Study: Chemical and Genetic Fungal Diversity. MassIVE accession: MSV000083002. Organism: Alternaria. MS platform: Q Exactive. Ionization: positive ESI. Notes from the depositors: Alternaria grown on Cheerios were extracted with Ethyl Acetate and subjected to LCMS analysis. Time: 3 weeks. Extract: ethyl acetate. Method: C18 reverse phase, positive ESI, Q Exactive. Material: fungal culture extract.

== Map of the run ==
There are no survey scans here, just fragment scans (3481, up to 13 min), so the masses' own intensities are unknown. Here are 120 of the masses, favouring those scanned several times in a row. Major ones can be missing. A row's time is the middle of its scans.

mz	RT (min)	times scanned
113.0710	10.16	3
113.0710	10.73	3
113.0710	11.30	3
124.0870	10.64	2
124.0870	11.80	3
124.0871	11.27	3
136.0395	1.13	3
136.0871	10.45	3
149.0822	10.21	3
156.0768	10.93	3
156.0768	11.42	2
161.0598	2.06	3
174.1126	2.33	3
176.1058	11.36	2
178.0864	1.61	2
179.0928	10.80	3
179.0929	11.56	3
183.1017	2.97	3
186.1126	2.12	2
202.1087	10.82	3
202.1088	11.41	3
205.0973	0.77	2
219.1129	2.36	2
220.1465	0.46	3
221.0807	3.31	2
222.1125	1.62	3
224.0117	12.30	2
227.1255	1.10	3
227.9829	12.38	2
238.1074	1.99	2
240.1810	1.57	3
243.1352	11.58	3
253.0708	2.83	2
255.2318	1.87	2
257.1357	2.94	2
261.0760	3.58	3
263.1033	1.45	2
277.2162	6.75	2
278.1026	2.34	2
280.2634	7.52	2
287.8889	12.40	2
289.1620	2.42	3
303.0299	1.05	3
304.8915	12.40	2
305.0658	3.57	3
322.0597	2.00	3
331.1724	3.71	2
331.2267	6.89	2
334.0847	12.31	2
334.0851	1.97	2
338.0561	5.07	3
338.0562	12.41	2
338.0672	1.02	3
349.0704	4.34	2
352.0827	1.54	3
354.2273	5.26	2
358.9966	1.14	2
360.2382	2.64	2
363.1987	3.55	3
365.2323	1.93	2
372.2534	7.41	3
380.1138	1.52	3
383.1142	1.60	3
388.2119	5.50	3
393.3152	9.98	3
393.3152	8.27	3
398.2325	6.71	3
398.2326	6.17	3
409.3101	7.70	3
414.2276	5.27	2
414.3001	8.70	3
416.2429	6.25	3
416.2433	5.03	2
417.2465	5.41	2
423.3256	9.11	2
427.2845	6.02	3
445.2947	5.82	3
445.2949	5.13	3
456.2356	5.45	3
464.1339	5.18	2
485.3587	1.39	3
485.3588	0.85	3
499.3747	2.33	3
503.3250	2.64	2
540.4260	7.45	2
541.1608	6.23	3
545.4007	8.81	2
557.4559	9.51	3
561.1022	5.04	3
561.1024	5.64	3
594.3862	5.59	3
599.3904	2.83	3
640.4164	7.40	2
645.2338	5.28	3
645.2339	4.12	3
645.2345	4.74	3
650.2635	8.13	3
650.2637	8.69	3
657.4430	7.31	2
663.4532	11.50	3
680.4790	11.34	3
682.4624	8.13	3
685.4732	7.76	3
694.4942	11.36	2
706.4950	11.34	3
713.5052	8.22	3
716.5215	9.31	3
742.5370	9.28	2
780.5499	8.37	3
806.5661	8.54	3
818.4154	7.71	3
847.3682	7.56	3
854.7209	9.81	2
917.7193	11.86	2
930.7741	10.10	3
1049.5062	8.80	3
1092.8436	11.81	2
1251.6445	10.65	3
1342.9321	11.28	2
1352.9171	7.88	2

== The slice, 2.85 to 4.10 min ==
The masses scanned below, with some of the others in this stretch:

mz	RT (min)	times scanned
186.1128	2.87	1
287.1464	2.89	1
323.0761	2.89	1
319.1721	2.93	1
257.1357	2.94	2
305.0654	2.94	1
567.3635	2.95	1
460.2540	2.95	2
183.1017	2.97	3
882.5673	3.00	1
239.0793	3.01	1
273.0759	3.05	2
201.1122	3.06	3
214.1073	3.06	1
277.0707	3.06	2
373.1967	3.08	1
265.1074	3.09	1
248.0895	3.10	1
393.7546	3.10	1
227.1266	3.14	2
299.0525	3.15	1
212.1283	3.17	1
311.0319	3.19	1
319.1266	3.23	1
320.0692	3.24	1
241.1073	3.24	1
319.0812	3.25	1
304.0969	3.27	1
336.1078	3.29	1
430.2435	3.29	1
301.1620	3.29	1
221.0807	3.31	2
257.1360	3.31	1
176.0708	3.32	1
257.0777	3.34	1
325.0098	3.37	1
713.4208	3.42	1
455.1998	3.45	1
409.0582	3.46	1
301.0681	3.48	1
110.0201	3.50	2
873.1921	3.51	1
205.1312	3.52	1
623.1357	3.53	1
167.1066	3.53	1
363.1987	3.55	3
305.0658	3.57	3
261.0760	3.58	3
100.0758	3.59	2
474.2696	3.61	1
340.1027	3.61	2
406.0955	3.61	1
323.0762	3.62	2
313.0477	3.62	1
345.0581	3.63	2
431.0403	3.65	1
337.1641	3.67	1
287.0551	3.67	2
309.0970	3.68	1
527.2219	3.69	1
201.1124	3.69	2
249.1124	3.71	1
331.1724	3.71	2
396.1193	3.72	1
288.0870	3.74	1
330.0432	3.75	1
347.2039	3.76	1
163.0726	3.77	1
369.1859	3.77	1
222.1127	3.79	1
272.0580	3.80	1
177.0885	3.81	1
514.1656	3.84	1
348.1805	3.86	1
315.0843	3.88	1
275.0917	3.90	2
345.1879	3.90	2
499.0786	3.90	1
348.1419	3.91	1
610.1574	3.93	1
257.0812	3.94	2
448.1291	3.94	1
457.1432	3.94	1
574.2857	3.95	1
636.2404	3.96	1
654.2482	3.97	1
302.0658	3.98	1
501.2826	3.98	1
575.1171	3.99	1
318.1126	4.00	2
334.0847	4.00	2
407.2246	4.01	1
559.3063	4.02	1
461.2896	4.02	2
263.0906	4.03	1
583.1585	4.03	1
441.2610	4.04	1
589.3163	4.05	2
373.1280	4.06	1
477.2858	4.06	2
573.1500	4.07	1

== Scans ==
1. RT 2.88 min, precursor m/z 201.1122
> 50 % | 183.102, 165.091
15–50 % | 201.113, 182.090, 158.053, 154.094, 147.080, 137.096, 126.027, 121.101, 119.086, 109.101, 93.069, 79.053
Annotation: C10H17O4+; most likely C10H16O4 as [M+H]+. No structure assigned.
Peaks: 109.101 C8H13+ loss of C2H4O4; 119.086 C9H11+; 121.101 C9H13+ loss of CH4O4; 137.096 C9H13O+ loss of CH2O2 + H2O; 147.080 C10H11O+ loss of 3 H2O; 165.091 C10H13O2+ loss of 2 H2O; 183.102 C10H15O3+ loss of H2O; 201.113 C10H17O4+ (precursor)

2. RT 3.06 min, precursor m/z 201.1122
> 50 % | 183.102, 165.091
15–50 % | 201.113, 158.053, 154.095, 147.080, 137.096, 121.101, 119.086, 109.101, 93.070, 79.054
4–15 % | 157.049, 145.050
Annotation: Composition C10H17O4+; not identified further.
Peaks: 79.054 C6H7+; 93.070 C7H9+; 109.101 C8H13+ loss of C2H4O4; 119.086 C9H11+; 121.101 C9H13+ loss of CH4O4; 137.096 C9H13O+ loss of CH2O2 + H2O; 145.050 C6H9O4+ loss of C4H8; 147.080 C10H11O+ loss of 3 H2O; 165.091 C10H13O2+ loss of 2 H2O; 183.102 C10H15O3+ loss of H2O; 201.113 C10H17O4+ (precursor)

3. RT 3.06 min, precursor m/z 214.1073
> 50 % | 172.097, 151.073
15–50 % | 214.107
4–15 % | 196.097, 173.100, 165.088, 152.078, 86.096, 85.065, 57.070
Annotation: Composition C10H16NO4+; not identified further.
Peaks: 57.070 C4H9+; 85.065 C5H9O+; 86.096 C5H12N+; 172.097 C8H14NO3+ loss of C2H2O; 196.097 C10H14NO3+ loss of H2O; 214.107 C10H16NO4+ (precursor)

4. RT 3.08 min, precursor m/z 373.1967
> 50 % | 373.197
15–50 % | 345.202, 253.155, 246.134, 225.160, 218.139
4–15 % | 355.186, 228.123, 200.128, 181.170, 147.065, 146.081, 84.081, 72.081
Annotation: C17H29N2O7+; most likely C17H28N2O7 as [M+H]+. No structure assigned.
Peaks: 72.081 C4H10N+; 84.081 C5H10N+; 146.081 C6H12NO3+; 147.065 C6H11O4+; 181.170 C11H21N2+; 200.128 C10H18NO3+; 218.139 C10H20NO4+; 225.160 C12H21N2O2+; 228.123 C11H18NO4+; 246.134 C11H20NO5+; 253.155 C13H21N2O3+; 345.202 C16H29N2O6+ loss of CO; 355.186 C17H27N2O6+ loss of H2O; 373.197 C17H29N2O7+ (precursor)

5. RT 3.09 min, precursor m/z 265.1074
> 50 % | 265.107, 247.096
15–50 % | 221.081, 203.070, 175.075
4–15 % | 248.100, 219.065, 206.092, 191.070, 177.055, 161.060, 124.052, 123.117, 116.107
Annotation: C14H17O5+; most likely C14H16O5 as [M+H]+. No structure assigned.
Peaks: 124.052 C7H8O2+•; 161.060 C10H9O2+; 175.075 C11H11O2+ loss of C3H6O3; 177.055 C10H9O3+ loss of C4H8O2; 191.070 C11H11O3+ loss of C3H6O2; 203.070 C12H11O3+ loss of C2H6O2; 219.065 C12H11O4+ loss of C2H6O; 221.081 C12H13O4+ loss of C2H4O; 247.096 C14H15O4+ loss of H2O; 265.107 C14H17O5+ (precursor)

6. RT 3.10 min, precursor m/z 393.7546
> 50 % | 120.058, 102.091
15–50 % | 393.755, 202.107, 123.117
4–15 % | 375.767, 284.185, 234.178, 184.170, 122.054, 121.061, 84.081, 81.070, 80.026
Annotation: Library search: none. No formula scored well. Fragments with one fitting formula: 123.117 C9H15+, 102.091 C5H12NO+, 84.081 C5H10N+, 81.070 C6H9+.

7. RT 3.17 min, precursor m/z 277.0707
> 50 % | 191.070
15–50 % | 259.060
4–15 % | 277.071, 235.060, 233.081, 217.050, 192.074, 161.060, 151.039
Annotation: C14H13O6+; most likely C14H12O6 as [M+H]+. No structure assigned.
Peaks: 151.039 C8H7O3+; 161.060 C10H9O2+; 191.070 C11H11O3+ loss of C3H2O3; 217.050 C12H9O4+ loss of C2H4O2; 233.081 C13H13O4+ loss of CO2; 235.060 C12H11O5+ loss of C2H2O; 259.060 C14H11O5+ loss of H2O; 277.071 C14H13O6+ (precursor)
Chance of each structure for C14H12O6 [M+H]+: Cc1cc2cc(O)cc(O)c2c(O)c1C(=O)CC(=O)O 0.18; 4-(7-hydroxy-5-methyl-4-oxochromen-2-yl)-3-oxobutanoic acid, Cc1cc(O)cc2oc(CC(=O)CC(=O)O)cc(=O)c12 (in silico) 0.15; none of these 0.67

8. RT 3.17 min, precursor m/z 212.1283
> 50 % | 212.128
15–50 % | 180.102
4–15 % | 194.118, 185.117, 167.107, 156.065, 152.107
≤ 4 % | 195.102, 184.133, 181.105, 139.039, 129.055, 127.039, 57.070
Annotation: C11H18NO3+; most likely C11H17NO3 as [M+H]+. No structure assigned.
Peaks: 57.070 C4H9+; 127.039 C6H7O3+ loss of C5H11N; 129.055 C6H9O3+ loss of C5H9N; 139.039 C7H7O3+ loss of C4H11N; 152.107 C9H14NO+ loss of C2H4O2; 156.065 C7H10NO3+ loss of C4H8; 167.107 C10H15O2+ loss of CH3NO; 180.102 C10H14NO2+ loss of CH4O; 184.133 C10H18NO2+ loss of CO; 185.117 C10H17O3+ loss of HCN; 194.118 C11H16NO2+ loss of H2O; 195.102 C11H15O3+ loss of NH3; 212.128 C11H18NO3+ (precursor)

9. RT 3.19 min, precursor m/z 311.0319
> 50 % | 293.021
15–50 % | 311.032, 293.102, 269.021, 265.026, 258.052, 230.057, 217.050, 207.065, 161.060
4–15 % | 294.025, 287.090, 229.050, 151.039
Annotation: C14H12ClO6+; most likely C14H11ClO6 as [M+H]+. No structure assigned.
Peaks: 151.039 C8H7O3+; 161.060 C10H9O2+; 207.065 C11H11O4+; 217.050 C12H9O4+ loss of C2H3ClO2; 229.050 C13H9O4+ loss of CH3ClO2; 230.057 C13H10O4+•; 258.052 C14H10O5+•; 265.026 C13H10ClO4+ loss of CH2O2; 269.021 C12H10ClO5+ loss of C2H2O; 293.021 C14H10ClO5+ loss of H2O; 311.032 C14H12ClO6+ (precursor)

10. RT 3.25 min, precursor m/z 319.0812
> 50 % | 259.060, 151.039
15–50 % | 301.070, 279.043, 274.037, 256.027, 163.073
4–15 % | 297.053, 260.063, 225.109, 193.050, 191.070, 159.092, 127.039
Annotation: [M+H]+ of C16H14O7, probably SEK-4b, Cc1cc(O)cc2c1C(=O)CC(O)(Cc1cc(O)cc(=O)o1)O2.
Peaks: 127.039 C6H7O3+ (piece *Cc1cc(O)cc(=O)o1); 151.039 C8H7O3+; 191.070 C11H11O3+; 193.050 C10H9O4+ (piece *C1(O)CC(=O)c2c(C)cc(O)cc2O1); 259.060 C14H11O5+ loss of C2H4O2; 301.070 C16H13O6+ loss of H2O
Chance of each structure for C16H14O7 [M+H]+: SEK-4b, Cc1cc(O)cc2c1C(=O)CC(O)(Cc1cc(O)cc(=O)o1)O2 0.84; CC1(O)CC(=O)c2c(Cc3cc(O)cc(=O)o3)cc(O)cc2O1 0.03; none of these 0.13

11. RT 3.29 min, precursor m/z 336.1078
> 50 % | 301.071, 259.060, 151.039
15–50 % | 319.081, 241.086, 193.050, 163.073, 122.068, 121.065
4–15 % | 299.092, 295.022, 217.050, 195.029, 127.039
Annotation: Appears at about the same time as scan 10, and the two masses fit one molecule, C16H14O7, as [M+H]+ there and [M+NH4]+ here. The ion is then C16H18NO7+.
Peaks: 121.065 C8H9O+; 127.039 C6H7O3+; 151.039 C8H7O3+; 193.050 C10H9O4+; 195.029 C9H7O5+; 217.050 C12H9O4+; 241.086 C15H13O3+ loss of CH5NO4; 259.060 C14H11O5+ loss of C2H7NO2; 301.071 C16H13O6+ loss of H2O + NH3; 319.081 C16H15O7+ loss of NH3

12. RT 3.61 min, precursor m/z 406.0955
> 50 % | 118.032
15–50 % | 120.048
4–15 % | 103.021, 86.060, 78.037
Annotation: Tentative composition C19H20NO7S+.
Peaks: 78.037 C2H8NS+; 86.060 C4H8NO+; 103.021 C4H7OS+; 118.032 C4H8NOS+; 120.048 C4H10NOS+

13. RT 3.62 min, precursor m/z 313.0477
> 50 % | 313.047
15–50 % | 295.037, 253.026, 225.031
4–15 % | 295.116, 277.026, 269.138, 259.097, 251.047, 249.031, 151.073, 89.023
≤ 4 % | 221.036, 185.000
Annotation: C14H14ClO6+; most likely C14H13ClO6 as [M+H]+. No structure assigned.
Peaks: 89.023 C3H5O3+; 185.000 C8H6ClO3+; 221.036 C12H10ClO2+ loss of C2H4O4; 225.031 C11H10ClO3+ loss of C3H4O3; 249.031 C13H10ClO3+ loss of CH2O2 + H2O; 251.047 C13H12ClO3+ loss of CH2O3; 253.026 C12H10ClO4+ loss of C2H4O2; 277.026 C14H10ClO4+ loss of 2 H2O; 295.037 C14H12ClO5+ loss of H2O; 313.047 C14H14ClO6+ (precursor)

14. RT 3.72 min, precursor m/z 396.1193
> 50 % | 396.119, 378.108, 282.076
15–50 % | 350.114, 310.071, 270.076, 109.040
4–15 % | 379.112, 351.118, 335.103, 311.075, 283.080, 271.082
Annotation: C20H18N3O6+; most likely C20H17N3O6 as [M+H]+. No structure assigned.
Peaks: 109.040 C5H5N2O+; 270.076 C15H12NO4+; 282.076 C16H12NO4+; 310.071 C17H12NO5+ loss of C3H6N2O; 335.103 C19H15N2O4+ loss of CH3NO2; 350.114 C19H16N3O4+ loss of CH2O2; 378.108 C20H16N3O5+ loss of H2O; 396.119 C20H18N3O6+ (precursor)

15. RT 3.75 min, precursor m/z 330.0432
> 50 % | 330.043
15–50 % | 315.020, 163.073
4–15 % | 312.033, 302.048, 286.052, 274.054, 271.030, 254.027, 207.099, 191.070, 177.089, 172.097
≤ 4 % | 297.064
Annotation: Composition C16H12NO5S+; not identified further. This scan alone may not settle the call.

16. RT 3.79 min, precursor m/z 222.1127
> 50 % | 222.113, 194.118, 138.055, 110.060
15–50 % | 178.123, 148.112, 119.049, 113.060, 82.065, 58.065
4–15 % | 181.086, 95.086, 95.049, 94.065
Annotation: Composition C12H16NO3+; not identified further.
Peaks: 58.065 C3H8N+; 82.065 C5H8N+; 94.065 C6H8N+; 95.049 C6H7O+; 95.086 C7H11+; 110.060 C6H8NO+; 113.060 C6H9O2+; 119.049 C8H7O+; 138.055 C7H8NO2+ loss of C5H8O; 148.112 C10H14N+ loss of C2H2O3; 178.123 C11H16NO+ loss of CO2; 181.086 C10H13O3+ loss of C2H3N; 194.118 C11H16NO2+ loss of CO; 222.113 C12H16NO3+ (precursor)

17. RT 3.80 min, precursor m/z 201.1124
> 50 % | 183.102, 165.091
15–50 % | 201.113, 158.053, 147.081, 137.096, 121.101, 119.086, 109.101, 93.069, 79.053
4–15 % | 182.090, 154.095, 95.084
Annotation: C10H17O4+; most likely C10H16O4 as [M+H]+. No structure assigned.
Peaks: 109.101 C8H13+ loss of C2H4O4; 119.086 C9H11+; 121.101 C9H13+ loss of CH4O4; 137.096 C9H13O+ loss of CH2O2 + H2O; 147.081 C10H11O+ loss of 3 H2O; 165.091 C10H13O2+ loss of 2 H2O; 183.102 C10H15O3+ loss of H2O; 201.113 C10H17O4+ (precursor)

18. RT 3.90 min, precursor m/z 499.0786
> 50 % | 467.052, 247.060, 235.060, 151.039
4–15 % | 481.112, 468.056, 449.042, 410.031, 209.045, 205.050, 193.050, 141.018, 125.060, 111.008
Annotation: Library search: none. Tentative formulas, best first: C14H19N4O16+ 0.10. Precursor loses CH4O to 467.052. Fragments with one fitting formula: 141.018 C6H5O4+, 125.060 C7H9O2+, 111.008 C5H3O3+.

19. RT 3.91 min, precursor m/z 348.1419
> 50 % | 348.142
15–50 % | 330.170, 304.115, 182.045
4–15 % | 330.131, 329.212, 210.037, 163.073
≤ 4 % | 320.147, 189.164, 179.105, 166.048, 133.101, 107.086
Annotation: C16H23NNaO6+; most likely C16H23NO6 as [M+Na]+. No structure assigned.
Peaks: 107.086 C8H11+; 133.101 C10H13+; 163.073 C8H12NaO2+; 166.048 C6H9NNaO3+; 179.105 C9H16NaO2+; 182.045 C8H8NO4+; 189.164 C14H21+; 210.037 C7H9NNaO5+; 304.115 C14H19NNaO5+ loss of C2H4O; 320.147 C15H23NNaO5+ loss of CO; 330.131 C16H21NNaO5+ loss of H2O; 348.142 C16H23NNaO6+ (precursor)

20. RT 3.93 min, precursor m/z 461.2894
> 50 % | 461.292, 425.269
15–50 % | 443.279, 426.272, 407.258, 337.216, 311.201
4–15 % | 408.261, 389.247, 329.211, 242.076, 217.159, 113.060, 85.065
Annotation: C27H41O6+; most likely C27H40O6 as [M+H]+. No structure assigned. Class: Steroids and steroid derivatives.
Peaks: 85.065 C5H9O+; 113.060 C6H9O2+; 217.159 C15H21O+; 311.201 C21H27O2+; 329.211 C21H29O3+; 389.247 C27H33O2+; 407.258 C27H35O3+ loss of 3 H2O; 425.269 C27H37O4+ loss of 2 H2O; 443.279 C27H39O5+ loss of H2O; 461.292 C27H41O6+ (precursor)

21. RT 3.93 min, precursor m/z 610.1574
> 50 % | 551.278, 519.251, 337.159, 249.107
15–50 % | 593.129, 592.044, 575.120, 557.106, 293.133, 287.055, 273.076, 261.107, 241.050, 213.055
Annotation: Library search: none. No formula scored well. Precursor loses H2O + NH3 to 575.120.

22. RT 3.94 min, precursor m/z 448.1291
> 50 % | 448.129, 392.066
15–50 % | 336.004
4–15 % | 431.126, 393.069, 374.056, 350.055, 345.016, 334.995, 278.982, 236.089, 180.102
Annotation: Reads as metal adduct ion.

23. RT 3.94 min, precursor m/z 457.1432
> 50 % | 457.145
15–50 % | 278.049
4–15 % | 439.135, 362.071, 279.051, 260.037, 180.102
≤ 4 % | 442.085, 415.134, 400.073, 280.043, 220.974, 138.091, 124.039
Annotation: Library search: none. No formula scored well. Fragments with one fitting formula: 138.091 C8H12NO+, 124.039 C6H6NO2+.

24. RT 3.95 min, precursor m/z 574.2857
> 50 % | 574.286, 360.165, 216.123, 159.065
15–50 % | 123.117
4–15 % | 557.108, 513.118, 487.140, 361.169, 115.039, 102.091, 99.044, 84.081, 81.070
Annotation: Tentative composition C27H44NO12+.
Peaks: 81.070 C6H9+; 84.081 C5H10N+; 99.044 C5H7O2+; 102.091 C5H12NO+; 115.039 C5H7O3+; 123.117 C9H15+; 159.065 C7H11O4+; 216.123 C10H18NO4+; 360.165 C16H26NO8+; 574.286 C27H44NO12+ (precursor)

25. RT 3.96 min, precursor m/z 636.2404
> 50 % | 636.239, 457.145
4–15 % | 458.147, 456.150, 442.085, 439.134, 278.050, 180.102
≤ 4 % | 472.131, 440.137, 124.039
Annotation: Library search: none. Tentative formulas, best first: C29H38N3O13+ 0.25. Fragments with one fitting formula: 124.039 C6H6NO2+.

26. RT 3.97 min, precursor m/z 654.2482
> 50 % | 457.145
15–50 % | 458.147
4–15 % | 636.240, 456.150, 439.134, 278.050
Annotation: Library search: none. No formula scored well.

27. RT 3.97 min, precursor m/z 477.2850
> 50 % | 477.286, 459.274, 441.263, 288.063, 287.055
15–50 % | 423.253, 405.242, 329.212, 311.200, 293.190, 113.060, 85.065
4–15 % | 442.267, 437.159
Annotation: Composition C27H41O7+; not identified further.
Peaks: 85.065 C5H9O+; 113.060 C6H9O2+; 311.200 C21H27O2+; 329.212 C21H29O3+; 405.242 C27H33O3+; 423.253 C27H35O4+ loss of 3 H2O; 441.263 C27H37O5+ loss of 2 H2O; 459.274 C27H39O6+ loss of H2O; 477.286 C27H41O7+ (precursor)

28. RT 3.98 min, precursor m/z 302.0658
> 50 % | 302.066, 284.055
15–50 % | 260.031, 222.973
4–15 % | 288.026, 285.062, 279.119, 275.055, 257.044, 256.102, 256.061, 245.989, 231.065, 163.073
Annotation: C15H12NO6+; most likely C15H11NO6 as [M+H]+. No structure assigned. This scan alone may not settle the call.
Peaks: 231.065 C13H11O4+ loss of C2HNO2; 256.061 C14H10NO4+ loss of CH2O2; 257.044 C14H9O5+ loss of CH3NO; 260.031 C13H8O6+•; 275.055 C14H11O6+ loss of HCN; 284.055 C15H10NO5+ loss of H2O; 302.066 C15H12NO6+ (precursor)

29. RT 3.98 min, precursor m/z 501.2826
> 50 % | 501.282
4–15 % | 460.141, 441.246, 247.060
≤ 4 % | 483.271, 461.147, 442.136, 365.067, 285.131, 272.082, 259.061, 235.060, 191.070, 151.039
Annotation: Composition C27H42NaO7+; not identified further. This scan alone may not settle the call.

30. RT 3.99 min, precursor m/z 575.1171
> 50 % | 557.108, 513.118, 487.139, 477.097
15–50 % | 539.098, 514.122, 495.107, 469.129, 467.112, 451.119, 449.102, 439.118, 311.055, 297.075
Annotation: C30H23O12+; most likely C30H22O12 as [M+H]+. No structure assigned.
Peaks: 297.075 C17H13O5+; 311.055 C17H11O6+; 439.118 C27H19O6+; 449.102 C28H17O6+; 451.119 C28H19O6+; 467.112 C28H19O7+; 469.129 C28H21O7+; 477.097 C29H17O7+; 487.139 C28H23O8+ loss of C2O4; 495.107 C29H19O8+ loss of CH4O4; 513.118 C29H21O9+ loss of CH2O3; 539.098 C30H19O10+ loss of 2 H2O; 557.108 C30H21O11+ loss of H2O

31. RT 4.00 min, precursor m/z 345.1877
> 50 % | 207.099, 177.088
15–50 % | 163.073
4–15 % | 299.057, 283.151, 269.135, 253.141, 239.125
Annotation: Tentative composition C13H25N6O5+. Another ion of the same compound would help confirm this.
Peaks: 163.073 C6H7N6+; 177.088 C7H9N6+; 239.125 C9H15N6O2+; 253.141 C10H17N6O2+ loss of C3H8O3; 269.135 C10H17N6O3+ loss of C3H8O2; 283.151 C11H19N6O3+ loss of C2H6O2

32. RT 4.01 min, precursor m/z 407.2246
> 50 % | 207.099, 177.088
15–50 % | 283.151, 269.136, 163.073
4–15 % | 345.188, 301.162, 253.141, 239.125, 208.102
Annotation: C15H31N6O7+; most likely C15H30N6O7 as [M+H]+. No structure assigned.
Peaks: 163.073 C6H7N6+; 177.088 C7H9N6+; 207.099 C8H11N6O+; 301.162 C11H21N6O4+; 345.188 C13H25N6O5+ loss of C2H6O2
Chance of each structure for C15H30N6O7 [M+H]+: COCOCN(COC)c1nc(N(CO)COC)nc(N(COC)COC)n1 0.49; none of these 0.51

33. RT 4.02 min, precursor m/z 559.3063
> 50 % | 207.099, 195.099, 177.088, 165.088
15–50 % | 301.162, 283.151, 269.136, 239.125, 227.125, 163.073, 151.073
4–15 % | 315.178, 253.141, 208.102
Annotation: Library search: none. No formula scored well.

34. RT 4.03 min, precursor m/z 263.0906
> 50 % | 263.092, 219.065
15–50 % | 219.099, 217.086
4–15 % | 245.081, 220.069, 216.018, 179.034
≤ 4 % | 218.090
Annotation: Tentative composition C14H15O5+.
Peaks: 179.034 C9H7O4+ loss of C5H8O; 217.086 C13H13O3+ loss of CH2O2; 219.065 C12H11O4+ loss of C2H4O; 245.081 C14H13O4+ loss of H2O; 263.092 C14H15O5+ (precursor)

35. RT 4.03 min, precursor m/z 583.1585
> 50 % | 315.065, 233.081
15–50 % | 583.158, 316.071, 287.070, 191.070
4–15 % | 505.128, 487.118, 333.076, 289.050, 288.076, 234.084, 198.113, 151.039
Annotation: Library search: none. Tentative formulas, best first: C25H31N2O12S+ 0.29.

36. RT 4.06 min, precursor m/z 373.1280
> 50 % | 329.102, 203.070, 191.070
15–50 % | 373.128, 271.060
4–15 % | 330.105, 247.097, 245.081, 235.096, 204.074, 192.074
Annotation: Tentative composition C20H21O7+.
Peaks: 191.070 C11H11O3+; 203.070 C12H11O3+; 235.096 C13H15O4+; 245.081 C14H13O4+; 247.097 C14H15O4+; 271.060 C15H11O5+; 329.102 C18H17O6+ loss of C2H4O; 373.128 C20H21O7+ (precursor)

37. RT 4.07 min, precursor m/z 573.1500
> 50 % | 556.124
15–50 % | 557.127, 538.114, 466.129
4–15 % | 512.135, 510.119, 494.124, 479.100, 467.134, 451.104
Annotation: C30H25N2O10+; most likely C30H21NO10 as [M+NH4]+. No structure assigned.
Peaks: 451.104 C24H19O9+; 466.129 C28H20NO6+; 494.124 C29H20NO7+ loss of CH5NO3; 510.119 C29H20NO8+ loss of CH5NO2; 512.135 C29H22NO8+ loss of CH3NO2; 538.114 C30H20NO9+ loss of H2O + NH3; 556.124 C30H22NO10+ loss of NH3

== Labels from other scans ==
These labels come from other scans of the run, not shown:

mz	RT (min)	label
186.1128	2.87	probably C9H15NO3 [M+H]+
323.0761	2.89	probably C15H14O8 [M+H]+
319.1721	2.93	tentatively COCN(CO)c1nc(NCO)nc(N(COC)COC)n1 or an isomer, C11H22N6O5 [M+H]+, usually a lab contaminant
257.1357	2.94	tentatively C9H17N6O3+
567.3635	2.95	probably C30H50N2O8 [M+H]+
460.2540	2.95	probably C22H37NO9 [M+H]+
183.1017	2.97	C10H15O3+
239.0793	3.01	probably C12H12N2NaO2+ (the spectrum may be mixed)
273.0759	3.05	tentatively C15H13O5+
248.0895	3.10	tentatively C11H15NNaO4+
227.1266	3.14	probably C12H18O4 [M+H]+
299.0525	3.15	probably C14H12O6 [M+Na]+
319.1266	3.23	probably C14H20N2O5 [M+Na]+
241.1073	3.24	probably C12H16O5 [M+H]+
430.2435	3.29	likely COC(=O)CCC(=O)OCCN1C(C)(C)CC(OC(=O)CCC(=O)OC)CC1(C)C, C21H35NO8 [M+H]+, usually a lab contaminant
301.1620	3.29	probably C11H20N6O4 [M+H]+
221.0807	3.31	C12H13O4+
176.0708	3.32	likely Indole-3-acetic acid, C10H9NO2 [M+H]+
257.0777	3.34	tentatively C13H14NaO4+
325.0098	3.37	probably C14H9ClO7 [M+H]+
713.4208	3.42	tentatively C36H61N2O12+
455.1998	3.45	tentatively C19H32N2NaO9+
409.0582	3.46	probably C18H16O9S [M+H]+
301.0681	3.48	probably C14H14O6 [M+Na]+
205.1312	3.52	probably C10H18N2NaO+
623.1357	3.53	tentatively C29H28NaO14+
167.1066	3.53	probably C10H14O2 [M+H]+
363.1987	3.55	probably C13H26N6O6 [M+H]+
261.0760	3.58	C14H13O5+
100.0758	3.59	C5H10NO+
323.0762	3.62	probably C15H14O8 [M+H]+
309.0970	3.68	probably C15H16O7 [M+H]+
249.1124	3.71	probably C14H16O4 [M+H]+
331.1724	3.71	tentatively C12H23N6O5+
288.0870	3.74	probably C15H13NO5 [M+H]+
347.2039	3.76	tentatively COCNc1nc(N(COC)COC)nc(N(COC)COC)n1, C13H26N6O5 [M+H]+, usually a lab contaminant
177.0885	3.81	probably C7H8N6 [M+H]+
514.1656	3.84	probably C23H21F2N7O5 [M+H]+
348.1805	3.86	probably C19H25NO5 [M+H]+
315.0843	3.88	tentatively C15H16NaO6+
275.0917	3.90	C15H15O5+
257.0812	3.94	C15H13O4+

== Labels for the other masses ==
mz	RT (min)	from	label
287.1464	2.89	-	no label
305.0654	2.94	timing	probably [M+H-H2O]+ of the molecule that gives 323.0761 (C15H14O8)
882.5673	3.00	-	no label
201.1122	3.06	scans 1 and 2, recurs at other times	probably C10H16O4 [M+H]+ (perhaps background, or a peak's tail)
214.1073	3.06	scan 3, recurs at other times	C10H16NO4+ (perhaps background, or a peak's tail)
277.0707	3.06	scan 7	probably C14H12O6 [M+H]+
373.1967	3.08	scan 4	probably C17H28N2O7 [M+H]+
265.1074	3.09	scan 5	probably C14H16O5 [M+H]+
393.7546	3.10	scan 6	no label
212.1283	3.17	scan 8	probably C11H17NO3 [M+H]+
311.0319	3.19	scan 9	probably C14H11ClO6 [M+H]+
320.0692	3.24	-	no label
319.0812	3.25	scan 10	likely SEK-4b, C16H14O7 [M+H]+
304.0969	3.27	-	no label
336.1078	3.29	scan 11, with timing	probably [M+NH4]+ of the molecule that gives 319.0812 (likely SEK-4b)
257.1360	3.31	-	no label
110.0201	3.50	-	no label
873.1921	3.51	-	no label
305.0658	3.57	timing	probably [M+H-H2O]+ of the molecule that gives 323.0762 (C15H14O8)
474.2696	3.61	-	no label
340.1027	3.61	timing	probably [M+NH4]+ of the molecule that gives 323.0762 (C15H14O8)
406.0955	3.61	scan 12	tentatively C19H20NO7S+
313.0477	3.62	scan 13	probably C14H13ClO6 [M+H]+
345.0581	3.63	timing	probably [M+Na]+ of the molecule that gives 323.0762 (C15H14O8)
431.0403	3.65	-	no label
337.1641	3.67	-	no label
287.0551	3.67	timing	probably [M+H-2H2O]+ of the molecule that gives 323.0762 (C15H14O8)
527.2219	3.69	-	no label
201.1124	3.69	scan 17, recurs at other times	probably C10H16O4 [M+H]+ (perhaps background, or a peak's tail)
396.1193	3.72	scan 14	probably C20H17N3O6 [M+H]+
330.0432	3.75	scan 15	probably C16H12NO5S+
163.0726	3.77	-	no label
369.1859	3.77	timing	probably [M+Na]+ of the molecule that gives 347.2039 (tentatively COCNc1nc(N(COC)COC)nc(N(COC)COC)n1), usually a lab contaminant
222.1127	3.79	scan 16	C12H16NO3+
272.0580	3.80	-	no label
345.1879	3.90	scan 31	tentatively C13H25N6O5+
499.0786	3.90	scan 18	no label
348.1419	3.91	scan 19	probably C16H23NO6 [M+Na]+
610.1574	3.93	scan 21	no label
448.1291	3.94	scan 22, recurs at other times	probably a metal adduct ion (perhaps background, or a peak's tail)
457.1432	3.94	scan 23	no label
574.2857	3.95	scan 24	tentatively C27H44NO12+
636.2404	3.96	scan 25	no label
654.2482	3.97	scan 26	no label
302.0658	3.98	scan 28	probably C15H11NO6 [M+H]+
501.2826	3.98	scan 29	probably C27H42NaO7+
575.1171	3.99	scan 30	probably C30H22O12 [M+H]+
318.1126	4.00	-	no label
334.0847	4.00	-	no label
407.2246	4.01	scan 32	probably C15H30N6O7 [M+H]+
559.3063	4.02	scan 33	no label
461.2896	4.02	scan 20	probably C27H40O6 [M+H]+
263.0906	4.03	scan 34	tentatively C14H15O5+
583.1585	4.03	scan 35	no label
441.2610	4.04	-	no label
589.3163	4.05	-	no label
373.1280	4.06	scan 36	tentatively C20H21O7+
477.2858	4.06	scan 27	C27H41O7+
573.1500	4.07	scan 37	probably C30H21NO10 [M+NH4]+

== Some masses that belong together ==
- At 2.89 min, 2 masses probably come from one molecule, C15H14O8: 323.0761 [M+H]+ and 305.0654 [M+H-H2O]+.
- At 3.25 min, 2 masses probably come from one molecule, likely SEK-4b (C16H14O7): 319.0812 [M+H]+ and 336.1078 [M+NH4]+.
- At 3.62 min, 5 masses probably come from one molecule, C15H14O8: 323.0762 [M+H]+, 345.0581 [M+Na]+, 340.1027 [M+NH4]+, 305.0658 [M+H-H2O]+ and 287.0551 [M+H-2H2O]+.
- At 3.76 min, 2 masses probably come from one molecule, tentatively COCNc1nc(N(COC)COC)nc(N(COC)COC)n1 (C13H26N6O5), usually a lab contaminant: 347.2039 [M+H]+ and 369.1859 [M+Na]+.